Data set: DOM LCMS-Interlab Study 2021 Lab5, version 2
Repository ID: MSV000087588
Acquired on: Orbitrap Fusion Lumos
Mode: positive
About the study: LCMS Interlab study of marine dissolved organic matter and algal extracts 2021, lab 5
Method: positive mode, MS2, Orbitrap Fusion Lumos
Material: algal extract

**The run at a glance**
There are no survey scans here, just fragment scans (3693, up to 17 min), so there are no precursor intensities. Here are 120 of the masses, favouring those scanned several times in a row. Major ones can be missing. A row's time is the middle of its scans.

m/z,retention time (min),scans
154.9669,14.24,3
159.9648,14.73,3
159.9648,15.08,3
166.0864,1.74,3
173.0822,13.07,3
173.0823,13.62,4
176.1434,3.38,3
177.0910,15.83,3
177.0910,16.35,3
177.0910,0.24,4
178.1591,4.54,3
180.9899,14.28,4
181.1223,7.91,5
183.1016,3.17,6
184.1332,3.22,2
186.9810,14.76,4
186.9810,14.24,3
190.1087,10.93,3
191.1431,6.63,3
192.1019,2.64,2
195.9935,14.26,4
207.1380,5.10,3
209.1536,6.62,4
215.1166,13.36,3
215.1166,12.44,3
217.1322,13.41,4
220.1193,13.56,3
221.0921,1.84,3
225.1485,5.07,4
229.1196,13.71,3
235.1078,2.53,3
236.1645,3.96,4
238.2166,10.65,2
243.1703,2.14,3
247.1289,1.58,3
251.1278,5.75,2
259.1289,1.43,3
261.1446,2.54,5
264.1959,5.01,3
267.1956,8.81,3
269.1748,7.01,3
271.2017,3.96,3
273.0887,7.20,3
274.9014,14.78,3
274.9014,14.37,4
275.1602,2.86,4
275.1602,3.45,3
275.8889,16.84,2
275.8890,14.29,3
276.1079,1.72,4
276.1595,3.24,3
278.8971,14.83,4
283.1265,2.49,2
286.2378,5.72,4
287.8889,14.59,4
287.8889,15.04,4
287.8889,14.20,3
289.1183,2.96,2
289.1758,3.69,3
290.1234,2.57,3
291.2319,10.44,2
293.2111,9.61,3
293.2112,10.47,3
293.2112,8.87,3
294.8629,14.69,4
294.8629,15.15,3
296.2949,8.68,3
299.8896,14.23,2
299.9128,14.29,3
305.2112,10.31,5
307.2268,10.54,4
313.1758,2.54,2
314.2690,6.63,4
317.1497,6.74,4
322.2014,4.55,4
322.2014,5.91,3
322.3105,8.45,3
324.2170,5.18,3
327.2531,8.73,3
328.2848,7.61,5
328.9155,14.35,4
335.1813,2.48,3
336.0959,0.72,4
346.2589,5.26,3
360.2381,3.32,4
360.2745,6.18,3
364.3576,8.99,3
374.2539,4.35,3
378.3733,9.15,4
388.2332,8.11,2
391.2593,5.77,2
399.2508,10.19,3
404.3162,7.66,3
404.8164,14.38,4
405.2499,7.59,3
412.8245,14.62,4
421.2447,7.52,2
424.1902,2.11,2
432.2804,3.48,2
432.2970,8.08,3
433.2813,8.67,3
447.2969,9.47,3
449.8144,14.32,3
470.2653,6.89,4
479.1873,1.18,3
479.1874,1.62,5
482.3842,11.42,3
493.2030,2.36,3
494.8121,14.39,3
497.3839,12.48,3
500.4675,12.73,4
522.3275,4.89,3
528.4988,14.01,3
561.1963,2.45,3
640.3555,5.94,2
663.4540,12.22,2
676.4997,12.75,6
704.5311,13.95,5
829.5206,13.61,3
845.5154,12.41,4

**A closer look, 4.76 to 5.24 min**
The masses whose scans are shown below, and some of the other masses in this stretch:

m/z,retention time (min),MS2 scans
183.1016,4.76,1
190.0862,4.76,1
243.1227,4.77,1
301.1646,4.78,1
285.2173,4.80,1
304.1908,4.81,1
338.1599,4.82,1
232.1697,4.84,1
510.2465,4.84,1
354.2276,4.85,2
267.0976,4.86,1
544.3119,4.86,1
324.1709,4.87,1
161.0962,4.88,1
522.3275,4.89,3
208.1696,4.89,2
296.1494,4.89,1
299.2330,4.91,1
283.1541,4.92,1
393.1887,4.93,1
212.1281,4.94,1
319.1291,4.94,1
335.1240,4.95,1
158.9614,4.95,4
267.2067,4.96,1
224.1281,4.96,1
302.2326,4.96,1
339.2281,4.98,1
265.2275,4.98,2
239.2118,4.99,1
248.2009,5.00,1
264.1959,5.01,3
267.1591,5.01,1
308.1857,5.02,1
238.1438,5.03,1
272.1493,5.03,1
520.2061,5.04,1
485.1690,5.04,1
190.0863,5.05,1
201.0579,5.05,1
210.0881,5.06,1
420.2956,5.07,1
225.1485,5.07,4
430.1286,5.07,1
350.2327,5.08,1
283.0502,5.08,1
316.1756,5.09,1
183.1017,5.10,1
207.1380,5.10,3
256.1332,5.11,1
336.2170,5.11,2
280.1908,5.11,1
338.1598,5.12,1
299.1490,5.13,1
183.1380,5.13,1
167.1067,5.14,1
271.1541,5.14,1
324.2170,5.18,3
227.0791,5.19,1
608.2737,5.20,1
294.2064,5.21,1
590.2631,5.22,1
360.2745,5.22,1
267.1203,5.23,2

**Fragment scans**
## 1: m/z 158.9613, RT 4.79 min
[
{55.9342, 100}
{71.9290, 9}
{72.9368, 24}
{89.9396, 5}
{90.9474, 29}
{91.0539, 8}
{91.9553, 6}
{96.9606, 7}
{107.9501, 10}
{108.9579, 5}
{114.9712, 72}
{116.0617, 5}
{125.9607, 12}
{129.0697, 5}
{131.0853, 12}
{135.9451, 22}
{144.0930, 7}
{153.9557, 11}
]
Likely salt cluster ion. (p = 0.80)

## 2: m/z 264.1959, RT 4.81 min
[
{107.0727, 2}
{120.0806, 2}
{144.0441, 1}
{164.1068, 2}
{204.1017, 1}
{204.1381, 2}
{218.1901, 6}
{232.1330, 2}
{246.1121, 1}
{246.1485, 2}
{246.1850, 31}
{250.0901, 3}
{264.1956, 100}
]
Ion C16H26NO2+, likely [M+H]+ of C16H25NO2; structure open. (p = 0.92).
Possible structures for C16H25NO2 [M+H]+ (probability): 11-pyridin-4-ylundecanoic acid, O=C(O)CCCCCCCCCCc1ccncc1: 10%; 11-pyridin-2-ylundecanoic acid, O=C(O)CCCCCCCCCCc1ccccn1: 9%; not listed: 81%
Peaks: 120.0806 C8H10N+; 164.1068 C10H14NO+; 204.1381 C13H18NO+ (C3H8O lost); 218.1901 C15H24N+ (CH2O2 lost); 246.1850 C16H24NO+ (H2O lost); 264.1956 C16H26NO2+ precursor

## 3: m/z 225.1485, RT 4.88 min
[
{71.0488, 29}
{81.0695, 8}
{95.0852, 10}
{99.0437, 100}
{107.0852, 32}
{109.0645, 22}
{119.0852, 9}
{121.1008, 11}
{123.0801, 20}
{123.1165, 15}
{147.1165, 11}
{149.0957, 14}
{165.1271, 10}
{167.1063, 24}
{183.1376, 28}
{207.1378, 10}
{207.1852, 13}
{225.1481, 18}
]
Composition C13H21O3+; not identified further. (p = 1.00).
Peaks: 71.0488 C4H7O+; 81.0695 C6H9+; 95.0852 C7H11+; 99.0437 C5H7O2+; 107.0852 C8H11+; 109.0645 C7H9O+; 119.0852 C9H11+; 121.1008 C9H13+; 123.0801 C8H11O+; 123.1165 C9H15+; 147.1165 C11H15+ (C2H6O3 lost); 149.0957 C10H13O+ (C3H8O2 lost); 165.1271 C11H17O+ (C2H4O2 lost); 167.1063 C10H15O2+ (C3H6O lost); 183.1376 C11H19O2+ (C2H2O lost); 207.1378 C13H19O2+ (H2O lost); 225.1481 C13H21O3+ precursor

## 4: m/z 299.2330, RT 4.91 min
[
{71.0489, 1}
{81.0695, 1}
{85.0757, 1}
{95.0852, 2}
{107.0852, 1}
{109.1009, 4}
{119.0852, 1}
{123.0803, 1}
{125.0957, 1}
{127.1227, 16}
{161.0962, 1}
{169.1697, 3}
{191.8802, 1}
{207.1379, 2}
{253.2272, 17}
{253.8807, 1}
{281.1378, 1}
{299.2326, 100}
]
Ion C16H31N2O3+, likely [M+H]+ of C16H30N2O3; structure open. (p = 0.77).
Peaks: 71.0489 C4H7O+; 81.0695 C6H9+; 85.0757 C4H9N2+; 95.0852 C7H11+; 107.0852 C8H11+; 109.1009 C8H13+; 119.0852 C9H11+; 123.0803 C8H11O+; 125.0957 C8H13O+; 127.1227 C7H15N2+; 161.0962 C11H13O+; 169.1697 C10H21N2+; 207.1379 C13H19O2+; 253.2272 C15H29N2O+ (CH2O2 lost); 299.2326 C16H31N2O3+ precursor

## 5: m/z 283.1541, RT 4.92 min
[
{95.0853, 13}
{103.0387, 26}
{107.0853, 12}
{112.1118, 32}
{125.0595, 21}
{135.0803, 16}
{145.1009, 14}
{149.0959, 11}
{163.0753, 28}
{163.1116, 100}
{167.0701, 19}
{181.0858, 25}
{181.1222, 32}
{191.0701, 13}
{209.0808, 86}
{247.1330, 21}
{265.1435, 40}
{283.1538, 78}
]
Ion C15H23O5+, likely [M+H]+ of C15H22O5; structure open. (p = 0.92).
Possible structures for C15H22O5 [M+H]+ (probability): artemisinin, CC1CCC2C(C)C(=O)OC3OC4(C)CCC1C32OO4: 25%; CC1CCC2C(C)C(=O)OC23C2OOC(C)(CCC13)O2: 9%; CC1CCC23OOC(C)(O2)C2OC3(C1)C(C)C(=O)C2C: 6%; Pleurospiroketal E, CC1=C2CCC(C)(O)C(O)C2OC12OC(C)(C)CC2=O: 6%; not listed: 54%
Peaks: 95.0853 C7H11+; 103.0387 C4H7O3+; 107.0853 C8H11+; 125.0595 C7H9O2+; 135.0803 C9H11O+; 145.1009 C11H13+; 149.0959 C10H13O+; 163.0753 C10H11O2+; 163.1116 C11H15O+; 167.0701 C9H11O3+; 181.0858 C10H13O3+; 181.1222 C11H17O2+; 209.0808 C11H13O4+ (C4H10O lost); 247.1330 C15H19O3+ (2 H2O lost); 265.1435 C15H21O4+ (H2O lost); 283.1538 C15H23O5+ precursor

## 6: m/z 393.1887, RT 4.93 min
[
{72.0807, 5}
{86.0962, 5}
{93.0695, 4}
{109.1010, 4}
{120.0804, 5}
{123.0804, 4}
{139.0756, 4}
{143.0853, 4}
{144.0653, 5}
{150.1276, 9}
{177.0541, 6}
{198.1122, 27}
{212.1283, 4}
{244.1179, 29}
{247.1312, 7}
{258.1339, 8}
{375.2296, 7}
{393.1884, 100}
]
Mass differences fit C6H10O4 to 247.1312. By mass alone: 150.1276 C10H16N+, 144.0653 C6H10NO3+, 143.0853 C11H11+, 123.0804 C8H11O+, 120.0804 C8H10N+, 109.1010 C8H13+, 93.0695 C7H9+, 86.0962 C5H12N+, 72.0807 C4H10N+. No confident formula. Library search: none.

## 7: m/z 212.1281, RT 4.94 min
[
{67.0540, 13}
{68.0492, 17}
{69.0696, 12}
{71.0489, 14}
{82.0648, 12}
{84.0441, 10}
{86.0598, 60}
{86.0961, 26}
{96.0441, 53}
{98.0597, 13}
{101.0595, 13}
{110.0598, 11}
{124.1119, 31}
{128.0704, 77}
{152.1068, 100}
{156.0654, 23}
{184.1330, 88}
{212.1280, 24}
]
Composition C11H18NO3+; not identified further. (p = 0.98). Class: Carboxylic acids and derivatives.
Peaks: 67.0540 C5H7+; 68.0492 C4H6N+; 69.0696 C5H9+; 71.0489 C4H7O+; 82.0648 C5H8N+; 84.0441 C4H6NO+; 86.0598 C4H8NO+; 86.0961 C5H12N+; 96.0441 C5H6NO+; 98.0597 C5H8NO+; 101.0595 C5H9O2+; 110.0598 C6H8NO+; 124.1119 C8H14N+ (C3H4O3 lost); 128.0704 C6H10NO2+ (C5H8O lost); 152.1068 C9H14NO+ (C2H4O2 lost); 156.0654 C7H10NO3+ (C4H8 lost); 184.1330 C10H18NO2+ (CO lost); 212.1280 C11H18NO3+ precursor

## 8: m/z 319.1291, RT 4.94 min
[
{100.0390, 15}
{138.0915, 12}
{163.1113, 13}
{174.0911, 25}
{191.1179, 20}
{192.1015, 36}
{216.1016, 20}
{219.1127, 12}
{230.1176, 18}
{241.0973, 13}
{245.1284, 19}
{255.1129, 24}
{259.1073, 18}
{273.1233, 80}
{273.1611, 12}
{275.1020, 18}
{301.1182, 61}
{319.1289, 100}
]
Composition C16H19N2O5+; not identified further. (p = 0.97).
Peaks: 100.0390 C4H6NO2+; 138.0915 C8H12NO+; 163.1113 C11H15O+; 174.0911 C11H12NO+; 191.1179 C11H15N2O+; 192.1015 C11H14NO2+; 216.1016 C13H14NO2+; 219.1127 C12H15N2O2+; 230.1176 C14H16NO2+ (C2H3NO3 lost); 241.0973 C14H13N2O2+ (C2H6O3 lost); 245.1284 C14H17N2O2+ (C2H2O3 lost); 255.1129 C15H15N2O2+ (CH2O2 + H2O lost); 259.1073 C14H15N2O3+ (C2H4O2 lost); 273.1233 C15H17N2O3+ (CH2O2 lost); 275.1020 C14H15N2O4+ (C2H4O lost); 301.1182 C16H17N2O4+ (H2O lost); 319.1289 C16H19N2O5+ precursor

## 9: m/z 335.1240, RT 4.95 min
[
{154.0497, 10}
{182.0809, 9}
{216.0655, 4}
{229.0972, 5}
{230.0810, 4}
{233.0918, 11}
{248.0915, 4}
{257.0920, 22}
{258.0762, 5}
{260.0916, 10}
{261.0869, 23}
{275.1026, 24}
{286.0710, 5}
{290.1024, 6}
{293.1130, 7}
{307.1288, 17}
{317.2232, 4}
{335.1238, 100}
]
Composition C16H19N2O6+; not identified further. (p = 0.98).
Peaks: 154.0497 C7H8NO3+; 182.0809 C9H12NO3+; 216.0655 C12H10NO3+; 229.0972 C13H13N2O2+; 230.0810 C13H12NO3+; 233.0918 C12H13N2O3+; 248.0915 C13H14NO4+ (C3H5NO2 lost); 257.0920 C14H13N2O3+ (C2H6O3 lost); 258.0762 C14H12NO4+ (C2H7NO2 lost); 260.0916 C14H14NO4+ (C2H5NO2 lost); 261.0869 C13H13N2O4+ (C3H6O2 lost); 275.1026 C14H15N2O4+ (C2H4O2 lost); 286.0710 C15H12NO5+; 290.1024 C15H16NO5+ (CH3NO lost); 293.1130 C14H17N2O5+ (C2H2O lost); 307.1288 C15H19N2O5+ (CO lost); 335.1238 C16H19N2O6+ precursor

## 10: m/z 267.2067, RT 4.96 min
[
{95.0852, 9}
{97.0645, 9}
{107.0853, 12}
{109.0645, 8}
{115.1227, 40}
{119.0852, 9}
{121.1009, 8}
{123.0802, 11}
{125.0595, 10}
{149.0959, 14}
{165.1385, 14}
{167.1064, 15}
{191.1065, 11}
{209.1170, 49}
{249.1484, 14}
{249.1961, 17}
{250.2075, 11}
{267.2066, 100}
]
Best ion formula, uncertain: C15H27N2O2+. Another ion of the same compound would help confirm this. (p = 0.51).
Peaks: 95.0852 C7H11+; 97.0645 C6H9O+; 107.0853 C8H11+; 109.0645 C7H9O+; 115.1227 C6H15N2+; 119.0852 C9H11+; 121.1009 C9H13+; 123.0802 C8H11O+; 125.0595 C7H9O2+; 149.0959 C10H13O+; 165.1385 C10H17N2+; 167.1064 C10H15O2+; 249.1961 C15H25N2O+ (H2O lost); 267.2066 C15H27N2O2+ precursor

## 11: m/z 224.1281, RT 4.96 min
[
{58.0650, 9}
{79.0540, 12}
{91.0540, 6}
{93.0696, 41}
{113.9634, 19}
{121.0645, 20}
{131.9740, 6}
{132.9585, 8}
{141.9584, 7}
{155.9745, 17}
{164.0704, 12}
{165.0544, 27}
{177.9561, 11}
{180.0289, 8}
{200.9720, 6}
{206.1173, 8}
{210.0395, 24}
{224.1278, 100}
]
Composition C12H18NO3+; not identified further. (p = 1.00).
Peaks: 58.0650 C3H8N+; 79.0540 C6H7+; 91.0540 C7H7+; 93.0696 C7H9+; 121.0645 C8H9O+; 164.0704 C9H10NO2+ (C3H8O lost); 165.0544 C9H9O3+ (C3H9N lost); 206.1173 C12H16NO2+ (H2O lost); 224.1278 C12H18NO3+ precursor

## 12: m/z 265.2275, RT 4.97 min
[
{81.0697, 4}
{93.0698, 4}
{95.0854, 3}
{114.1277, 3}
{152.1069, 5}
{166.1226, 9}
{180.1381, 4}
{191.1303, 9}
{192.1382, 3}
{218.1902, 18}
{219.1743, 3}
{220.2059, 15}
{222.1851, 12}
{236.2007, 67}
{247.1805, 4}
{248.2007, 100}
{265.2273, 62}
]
Composition C16H29N2O+; not identified further. (p = 0.94).
Peaks: 81.0697 C6H9+; 152.1069 C9H14NO+; 166.1226 C10H16NO+ (C6H13N lost); 218.1902 C15H24N+ (CH5NO lost); 220.2059 C15H26N+ (CH3NO lost); 222.1851 C14H24NO+ (C2H5N lost); 236.2007 C15H26NO+ (CH3N lost); 248.2007 C16H26NO+ (NH3 lost); 265.2273 C16H29N2O+ precursor

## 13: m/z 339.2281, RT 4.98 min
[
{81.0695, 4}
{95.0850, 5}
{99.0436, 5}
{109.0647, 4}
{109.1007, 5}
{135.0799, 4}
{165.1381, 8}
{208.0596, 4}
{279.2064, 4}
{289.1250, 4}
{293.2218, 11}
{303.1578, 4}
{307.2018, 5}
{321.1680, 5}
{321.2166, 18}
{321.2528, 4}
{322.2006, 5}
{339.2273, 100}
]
Composition C18H31N2O4+; not identified further. (p = 0.95).
Peaks: 81.0695 C6H9+; 95.0850 C7H11+; 99.0436 C5H7O2+; 109.0647 C7H9O+; 109.1007 C8H13+; 135.0799 C9H11O+; 165.1381 C10H17N2+; 279.2064 C16H27N2O2+ (C2H4O2 lost); 293.2218 C17H29N2O2+ (CH2O2 lost); 307.2018 C17H27N2O3+ (CH4O lost); 321.2166 C18H29N2O3+ (H2O lost); 322.2006 C18H28NO4+ (NH3 lost); 339.2273 C18H31N2O4+ precursor

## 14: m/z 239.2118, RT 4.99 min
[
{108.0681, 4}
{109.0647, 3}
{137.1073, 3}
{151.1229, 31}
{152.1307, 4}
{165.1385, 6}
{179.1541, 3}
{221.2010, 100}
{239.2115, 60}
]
Ion C14H27N2O+, likely [M+H]+ of C14H26N2O; structure open. (p = 0.92).
Peaks: 151.1229 C9H15N2+ (C5H12O lost); 165.1385 C10H17N2+ (C4H10O lost); 221.2010 C14H25N2+ (H2O lost); 239.2115 C14H27N2O+ precursor

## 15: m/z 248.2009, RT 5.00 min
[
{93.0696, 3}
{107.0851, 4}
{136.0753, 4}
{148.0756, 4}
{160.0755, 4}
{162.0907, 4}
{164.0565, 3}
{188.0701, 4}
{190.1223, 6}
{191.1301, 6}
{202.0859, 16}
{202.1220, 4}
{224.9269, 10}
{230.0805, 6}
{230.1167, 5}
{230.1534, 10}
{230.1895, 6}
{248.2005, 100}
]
Best ion formula, uncertain: C16H26NO+. (p = 0.87).
Possible structures for C16H25NO [M+H]+ (probability): Butidrine, CCC(C)NCC(O)c1ccc2c(c1)CCCC2: 24%; 12-epi-lycopodine, CC1CC2CC(=O)C3CCCN4CCCC2C34C1: 8%; not listed: 68%
Peaks: 93.0696 C7H9+; 107.0851 C8H11+; 136.0753 C8H10NO+; 148.0756 C9H10NO+; 162.0907 C10H12NO+ (C6H14 lost); 190.1223 C12H16NO+ (C4H10 lost); 191.1301 C12H17NO+•; 230.1895 C16H24N+ (H2O lost); 248.2005 C16H26NO+ precursor

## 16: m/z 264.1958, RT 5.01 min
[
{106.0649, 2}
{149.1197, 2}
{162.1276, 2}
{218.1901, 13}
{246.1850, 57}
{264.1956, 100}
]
Ion C16H26NO2+, likely [M+H]+ of C16H25NO2; structure open. (p = 0.96).
Possible structures for C16H25NO2 [M+H]+ (probability): 11-pyridin-4-ylundecanoic acid, O=C(O)CCCCCCCCCCc1ccncc1: 10%; 11-pyridin-2-ylundecanoic acid, O=C(O)CCCCCCCCCCc1ccccn1: 9%; not listed: 81%
Peaks: 162.1276 C11H16N+; 218.1901 C15H24N+ (CH2O2 lost); 246.1850 C16H24NO+ (H2O lost); 264.1956 C16H26NO2+ precursor

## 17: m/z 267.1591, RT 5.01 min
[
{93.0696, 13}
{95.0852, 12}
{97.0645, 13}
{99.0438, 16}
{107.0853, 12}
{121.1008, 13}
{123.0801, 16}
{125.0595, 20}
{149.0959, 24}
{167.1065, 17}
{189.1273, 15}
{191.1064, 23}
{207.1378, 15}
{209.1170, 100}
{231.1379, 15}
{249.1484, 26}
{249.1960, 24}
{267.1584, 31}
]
Composition C15H23O4+; not identified further. (p = 1.00).
Peaks: 93.0696 C7H9+; 95.0852 C7H11+; 97.0645 C6H9O+; 99.0438 C5H7O2+; 107.0853 C8H11+; 121.1008 C9H13+; 123.0801 C8H11O+; 125.0595 C7H9O2+; 149.0959 C10H13O+; 167.1065 C10H15O2+; 189.1273 C13H17O+ (C2H6O3 lost); 191.1064 C12H15O2+ (C3H8O2 lost); 207.1378 C13H19O2+ (C2H4O2 lost); 209.1170 C12H17O3+ (C3H6O lost); 231.1379 C15H19O2+ (2 H2O lost); 249.1484 C15H21O3+ (H2O lost); 267.1584 C15H23O4+ precursor

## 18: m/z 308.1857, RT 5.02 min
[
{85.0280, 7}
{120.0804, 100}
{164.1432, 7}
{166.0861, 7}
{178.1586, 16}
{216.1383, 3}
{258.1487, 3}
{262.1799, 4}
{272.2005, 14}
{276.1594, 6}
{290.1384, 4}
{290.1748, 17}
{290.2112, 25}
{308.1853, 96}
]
Ion C17H26NO4+, likely [M+H]+ of C17H25NO4; structure open. (p = 0.94). Class: Carboxylic acids and derivatives.
Peaks: 85.0280 C4H5O2+; 120.0804 C8H10N+; 164.1432 C11H18N+; 166.0861 C9H12NO2+; 178.1586 C12H20N+; 262.1799 C16H24NO2+ (CH2O2 lost); 276.1594 C16H22NO3+ (CH4O lost); 290.1748 C17H24NO3+ (H2O lost); 308.1853 C17H26NO4+ precursor

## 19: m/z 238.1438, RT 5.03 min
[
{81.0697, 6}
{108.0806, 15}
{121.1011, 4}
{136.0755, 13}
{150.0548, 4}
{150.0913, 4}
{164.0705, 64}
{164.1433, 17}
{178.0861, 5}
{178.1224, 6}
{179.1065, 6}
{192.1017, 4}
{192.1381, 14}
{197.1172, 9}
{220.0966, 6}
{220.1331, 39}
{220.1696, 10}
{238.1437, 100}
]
Composition C13H20NO3+; not identified further. (p = 0.99).
Peaks: 81.0697 C6H9+; 108.0806 C7H10N+; 121.1011 C9H13+; 136.0755 C8H10NO+; 150.0548 C8H8NO2+ (C5H12O lost); 150.0913 C9H12NO+ (C4H8O2 lost); 164.0705 C9H10NO2+ (C4H10O lost); 164.1433 C11H18N+ (C2H2O3 lost); 178.0861 C10H12NO2+ (C3H8O lost); 178.1224 C11H16NO+ (C2H4O2 lost); 179.1065 C11H15O2+ (C2H5NO lost); 192.1017 C11H14NO2+ (C2H6O lost); 192.1381 C12H18NO+ (CH2O2 lost); 197.1172 C11H17O3+ (C2H3N lost); 220.1331 C13H18NO2+ (H2O lost); 238.1437 C13H20NO3+ precursor

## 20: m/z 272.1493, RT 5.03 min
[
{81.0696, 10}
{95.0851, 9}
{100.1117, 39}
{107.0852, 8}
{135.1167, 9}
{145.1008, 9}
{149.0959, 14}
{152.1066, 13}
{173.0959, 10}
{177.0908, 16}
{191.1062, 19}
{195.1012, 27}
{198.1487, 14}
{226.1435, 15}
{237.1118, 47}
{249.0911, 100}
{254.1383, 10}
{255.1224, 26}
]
Composition C13H22NO5+; not identified further. (p = 1.00).
Peaks: 81.0696 C6H9+; 95.0851 C7H11+; 107.0852 C8H11+; 135.1167 C10H15+; 145.1008 C11H13+; 149.0959 C10H13O+; 152.1066 C9H14NO+; 173.0959 C12H13O+; 177.0908 C11H13O2+; 191.1062 C12H15O2+; 195.1012 C11H15O3+ (C2H7NO2 lost); 198.1487 C11H20NO2+ (C2H2O3 lost); 226.1435 C12H20NO3+ (CH2O2 lost); 237.1118 C13H17O4+ (H2O + NH3 lost); 254.1383 C13H20NO4+ (H2O lost); 255.1224 C13H19O5+ (NH3 lost)

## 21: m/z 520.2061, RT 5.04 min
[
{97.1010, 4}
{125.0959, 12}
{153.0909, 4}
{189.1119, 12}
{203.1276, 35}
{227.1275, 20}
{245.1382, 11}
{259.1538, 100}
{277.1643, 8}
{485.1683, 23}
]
Ion C19H38NO13S+, likely [M+NH4]+ of C19H34O13S; structure open. (p = 0.86). Class: Glycerolipids.
Possible structures for C19H34O13S [M+NH4]+ (probability): COC(=O)CCCCCCCC(=O)OCC(O)COC1OC(CS(=O)(=O)O)C(O)C(O)C1O (in silico): 15%; COC(=O)CCCCCCCC(=O)OCC(CO)OC1OC(CS(=O)(=O)O)C(O)C(O)C1O (in silico): 3%; not listed: 82%
Peaks: 125.0959 C8H13O+; 189.1119 C9H17O4+; 203.1276 C10H19O4+; 227.1275 C12H19O4+; 245.1382 C12H21O5+; 259.1538 C13H23O5+; 277.1643 C13H25O6+; 485.1683 C19H33O12S+ (H2O + NH3 lost)

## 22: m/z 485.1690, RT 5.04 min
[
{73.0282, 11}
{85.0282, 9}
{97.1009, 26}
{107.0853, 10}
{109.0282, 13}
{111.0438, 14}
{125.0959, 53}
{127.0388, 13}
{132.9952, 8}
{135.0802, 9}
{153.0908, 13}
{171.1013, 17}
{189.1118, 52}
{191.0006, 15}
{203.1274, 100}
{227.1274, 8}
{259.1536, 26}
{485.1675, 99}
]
Comes out with scan 21, and the two masses fit one molecule, C19H34O13S, as [M+NH4]+ there and [M+H-H2O]+ here. Going by this scan only: By mass alone: 171.1013 C9H15O3+, 153.0908 C9H13O2+, 135.0802 C9H11O+, 127.0388 C6H7O3+, 125.0959 C8H13O+, 111.0438 C6H7O2+, 109.0282 C6H5O2+, 107.0853 C8H11+, 97.1009 C7H13+, 85.0282 C4H5O2+, 73.0282 C3H5O2+. Formula candidates: C19H33O12S+ 0.22. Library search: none.

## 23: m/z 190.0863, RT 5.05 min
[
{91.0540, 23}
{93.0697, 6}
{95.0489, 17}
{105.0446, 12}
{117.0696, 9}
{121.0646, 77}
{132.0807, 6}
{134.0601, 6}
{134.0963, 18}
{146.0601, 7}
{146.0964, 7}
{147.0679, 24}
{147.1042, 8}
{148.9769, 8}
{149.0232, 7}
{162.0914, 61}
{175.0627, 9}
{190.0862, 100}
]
Composition C11H12NO2+; not identified further. (p = 1.00).
Peaks: 91.0540 C7H7+ (C4H5NO2 lost); 93.0697 C7H9+ (C4H3NO2 lost); 95.0489 C6H7O+ (C5H5NO lost); 117.0696 C9H9+ (C2H3NO2 lost); 121.0646 C8H9O+ (C3H3NO lost); 132.0807 C9H10N+ (C2H2O2 lost); 134.0601 C8H8NO+ (C3H4O lost); 134.0963 C9H12N+ (C2O2 lost); 146.0601 C9H8NO+ (C2H4O lost); 146.0964 C10H12N+ (CO2 lost); 147.0679 C9H9NO+•; 162.0914 C10H12NO+ (CO lost); 175.0627 C10H9NO2+•; 190.0862 C11H12NO2+ precursor

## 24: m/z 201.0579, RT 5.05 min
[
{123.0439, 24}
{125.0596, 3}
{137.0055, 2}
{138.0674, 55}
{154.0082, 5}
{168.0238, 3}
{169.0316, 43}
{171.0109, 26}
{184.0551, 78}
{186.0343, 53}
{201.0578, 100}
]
Ion C9H13O3S+, likely [M+H]+ of C9H12O3S; structure open. (p = 0.97).
Possible structures for C9H12O3S [M+H]+ (probability): 1,4-dimethoxy-2-methylsulfinylbenzene, COc1ccc(OC)c(S(C)=O)c1: 6%; 1,2-dimethoxy-4-methylsulfinylbenzene, COc1ccc(S(C)=O)cc1OC: 6%; not listed: 88%
Peaks: 123.0439 C7H7O2+ (C2H6OS lost); 125.0596 C7H9O2+ (C2H4OS lost); 138.0674 C8H10O2+•; 169.0316 C8H9O2S+ (CH4O lost); 171.0109 C7H7O3S+ (C2H6 lost); 184.0551 C9H12O2S+•; 186.0343 C8H10O3S+•; 201.0578 C9H13O3S+ precursor

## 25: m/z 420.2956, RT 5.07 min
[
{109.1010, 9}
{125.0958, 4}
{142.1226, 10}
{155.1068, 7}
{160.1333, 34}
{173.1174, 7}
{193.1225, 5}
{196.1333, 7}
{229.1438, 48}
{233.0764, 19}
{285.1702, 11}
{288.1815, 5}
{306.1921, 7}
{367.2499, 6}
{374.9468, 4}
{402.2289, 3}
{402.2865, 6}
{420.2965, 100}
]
By mass alone: 160.1333 C8H18NO2+, 155.1068 C9H15O2+, 142.1226 C8H16NO+, 125.0958 C8H13O+, 109.1010 C8H13+. No confident formula. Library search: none.

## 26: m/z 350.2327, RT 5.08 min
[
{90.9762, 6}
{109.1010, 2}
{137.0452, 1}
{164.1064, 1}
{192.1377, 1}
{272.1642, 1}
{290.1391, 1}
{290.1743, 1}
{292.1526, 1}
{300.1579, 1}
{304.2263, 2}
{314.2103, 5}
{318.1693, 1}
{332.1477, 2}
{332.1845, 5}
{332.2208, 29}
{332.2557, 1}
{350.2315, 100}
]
Ion C20H32NO4+, likely [M+H]+ of C20H31NO4; structure open. (p = 0.81).
Peaks: 109.1010 C8H13+; 164.1064 C10H14NO+; 272.1642 C17H22NO2+; 290.1743 C17H24NO3+ (C3H8O lost); 304.2263 C19H30NO2+ (CH2O2 lost); 314.2103 C20H28NO2+ (2 H2O lost); 332.2208 C20H30NO3+ (H2O lost); 350.2315 C20H32NO4+ precursor

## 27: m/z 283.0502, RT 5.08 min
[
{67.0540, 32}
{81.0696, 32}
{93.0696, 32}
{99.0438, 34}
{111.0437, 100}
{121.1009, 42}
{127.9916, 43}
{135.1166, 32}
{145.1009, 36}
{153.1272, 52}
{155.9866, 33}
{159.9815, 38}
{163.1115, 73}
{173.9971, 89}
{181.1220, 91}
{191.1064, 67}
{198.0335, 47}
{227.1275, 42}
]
By mass alone: 81.0696 C6H9+, 67.0540 C5H7+. No confident formula. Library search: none.

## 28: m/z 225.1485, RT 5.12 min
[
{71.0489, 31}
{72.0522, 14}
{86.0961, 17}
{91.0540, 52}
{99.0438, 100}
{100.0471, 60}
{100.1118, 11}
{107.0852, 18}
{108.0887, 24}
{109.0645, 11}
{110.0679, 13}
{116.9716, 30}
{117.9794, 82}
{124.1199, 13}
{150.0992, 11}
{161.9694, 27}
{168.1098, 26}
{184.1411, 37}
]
By mass alone: 109.0645 C7H9O+, 107.0852 C8H11+, 100.1118 C6H14N+, 99.0438 C5H7O2+, 91.0540 C7H7+, 86.0961 C5H12N+, 71.0489 C4H7O+. No confident formula. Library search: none.

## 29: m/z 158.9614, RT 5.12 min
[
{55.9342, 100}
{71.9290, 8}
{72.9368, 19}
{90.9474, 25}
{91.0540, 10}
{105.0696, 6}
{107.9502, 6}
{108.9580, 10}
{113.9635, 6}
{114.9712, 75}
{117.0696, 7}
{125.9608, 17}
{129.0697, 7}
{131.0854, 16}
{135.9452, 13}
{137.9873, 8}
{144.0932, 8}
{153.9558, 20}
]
Likely salt cluster ion. (p = 0.80)

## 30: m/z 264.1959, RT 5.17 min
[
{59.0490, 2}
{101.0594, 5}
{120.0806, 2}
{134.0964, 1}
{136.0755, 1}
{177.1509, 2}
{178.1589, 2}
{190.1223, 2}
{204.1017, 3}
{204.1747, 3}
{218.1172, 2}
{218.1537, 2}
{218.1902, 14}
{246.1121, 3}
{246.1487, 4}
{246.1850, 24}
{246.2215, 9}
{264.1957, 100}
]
Ion C16H26NO2+, likely [M+H]+ of C16H25NO2; structure open. (p = 0.80).
Peaks: 59.0490 C3H7O+; 101.0594 C5H9O2+; 120.0806 C8H10N+; 134.0964 C9H12N+; 136.0755 C8H10NO+; 178.1589 C12H20N+ (C4H6O2 lost); 190.1223 C12H16NO+ (C4H10O lost); 204.1747 C14H22N+ (C2H4O2 lost); 218.1537 C14H20NO+ (C2H6O lost); 218.1902 C15H24N+ (CH2O2 lost); 246.1850 C16H24NO+ (H2O lost); 264.1957 C16H26NO2+ precursor

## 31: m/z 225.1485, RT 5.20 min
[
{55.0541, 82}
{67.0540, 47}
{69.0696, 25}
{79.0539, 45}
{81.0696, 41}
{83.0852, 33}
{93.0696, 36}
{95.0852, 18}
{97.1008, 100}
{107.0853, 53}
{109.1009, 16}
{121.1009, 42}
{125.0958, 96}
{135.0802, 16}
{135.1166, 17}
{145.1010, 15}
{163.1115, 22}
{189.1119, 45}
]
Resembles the [M+H-H2O]+ spectrum of FA 18:3;O2 (m/z 293.2111); the precursor differs by -C5H8. Ion formula C13H21O3+. Treat the relationship as a lead only.
Peaks: 55.0541 C4H7+; 67.0540 C5H7+; 69.0696 C5H9+; 79.0539 C6H7+; 81.0696 C6H9+; 83.0852 C6H11+; 93.0696 C7H9+; 95.0852 C7H11+; 97.1008 C7H13+; 107.0853 C8H11+; 109.1009 C8H13+; 121.1009 C9H13+; 125.0958 C8H13O+; 135.0802 C9H11O+ (C4H10O2 lost); 135.1166 C10H15+ (C3H6O3 lost); 145.1010 C11H13+; 163.1115 C11H15O+ (C2H6O2 lost)

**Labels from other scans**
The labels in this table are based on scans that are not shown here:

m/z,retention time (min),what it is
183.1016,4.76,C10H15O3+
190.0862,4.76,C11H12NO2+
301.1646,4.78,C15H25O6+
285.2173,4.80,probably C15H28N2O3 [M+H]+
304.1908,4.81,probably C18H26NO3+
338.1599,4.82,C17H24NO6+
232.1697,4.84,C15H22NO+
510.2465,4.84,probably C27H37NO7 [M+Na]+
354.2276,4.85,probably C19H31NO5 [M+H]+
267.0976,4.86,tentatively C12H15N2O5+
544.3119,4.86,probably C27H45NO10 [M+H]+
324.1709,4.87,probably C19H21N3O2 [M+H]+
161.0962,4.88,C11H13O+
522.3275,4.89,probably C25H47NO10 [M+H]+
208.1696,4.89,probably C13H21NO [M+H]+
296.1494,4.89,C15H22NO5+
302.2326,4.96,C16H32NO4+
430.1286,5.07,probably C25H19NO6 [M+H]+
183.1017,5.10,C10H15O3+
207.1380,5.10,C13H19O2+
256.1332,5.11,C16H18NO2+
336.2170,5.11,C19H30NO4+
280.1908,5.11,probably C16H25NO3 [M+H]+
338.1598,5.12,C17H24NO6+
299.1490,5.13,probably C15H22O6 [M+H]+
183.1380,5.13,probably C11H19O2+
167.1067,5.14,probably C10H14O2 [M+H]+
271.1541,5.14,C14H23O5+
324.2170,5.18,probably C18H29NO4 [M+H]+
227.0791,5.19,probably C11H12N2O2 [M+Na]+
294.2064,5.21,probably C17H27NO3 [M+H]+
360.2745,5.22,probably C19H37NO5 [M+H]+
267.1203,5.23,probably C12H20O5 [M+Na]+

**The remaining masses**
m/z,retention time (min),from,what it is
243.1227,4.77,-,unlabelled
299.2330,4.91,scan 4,probably C16H30N2O3 [M+H]+
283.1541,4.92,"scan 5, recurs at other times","probably C15H22O5 [M+H]+ (perhaps background, or a peak's tail)"
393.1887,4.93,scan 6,unlabelled
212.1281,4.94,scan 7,C11H18NO3+
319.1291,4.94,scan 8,C16H19N2O5+
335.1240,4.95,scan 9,C16H19N2O6+
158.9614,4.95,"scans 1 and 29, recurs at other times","probably a salt cluster ion (perhaps background, or a peak's tail)"
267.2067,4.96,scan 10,tentatively C15H27N2O2+
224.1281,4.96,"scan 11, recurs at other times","C12H18NO3+ (perhaps background, or a peak's tail)"
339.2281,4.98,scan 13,C18H31N2O4+
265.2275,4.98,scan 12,C16H29N2O+
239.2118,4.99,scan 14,probably C14H26N2O [M+H]+
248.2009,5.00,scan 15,tentatively C16H26NO+
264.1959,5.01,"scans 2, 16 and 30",probably C16H25NO2 [M+H]+
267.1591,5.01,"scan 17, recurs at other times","C15H23O4+ (perhaps background, or a peak's tail)"
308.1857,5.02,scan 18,probably C17H25NO4 [M+H]+
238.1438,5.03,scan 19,C13H20NO3+
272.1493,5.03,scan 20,C13H22NO5+
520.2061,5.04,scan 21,probably C19H34O13S [M+NH4]+
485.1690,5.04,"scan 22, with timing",probably [M+H-H2O]+ of the molecule that gives 520.2061 (C19H34O13S)
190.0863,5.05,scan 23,C11H12NO2+
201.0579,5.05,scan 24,probably C9H12O3S [M+H]+
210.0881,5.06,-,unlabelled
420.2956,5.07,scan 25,unlabelled
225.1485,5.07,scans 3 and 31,C13H21O3+
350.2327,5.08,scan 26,probably C20H31NO4 [M+H]+
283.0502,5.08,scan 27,unlabelled
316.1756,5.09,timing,probably [M+NH4]+ of the molecule that gives 299.1490 (C15H22O6)
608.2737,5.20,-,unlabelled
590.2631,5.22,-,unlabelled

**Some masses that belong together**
- At 5.04 min, 2 masses probably come from one molecule, C19H34O13S: 520.2061 [M+NH4]+ and 485.1690 [M+H-H2O]+.
- At 5.13 min, 2 masses probably come from one molecule, C15H22O6: 299.1490 [M+H]+ and 316.1756 [M+NH4]+.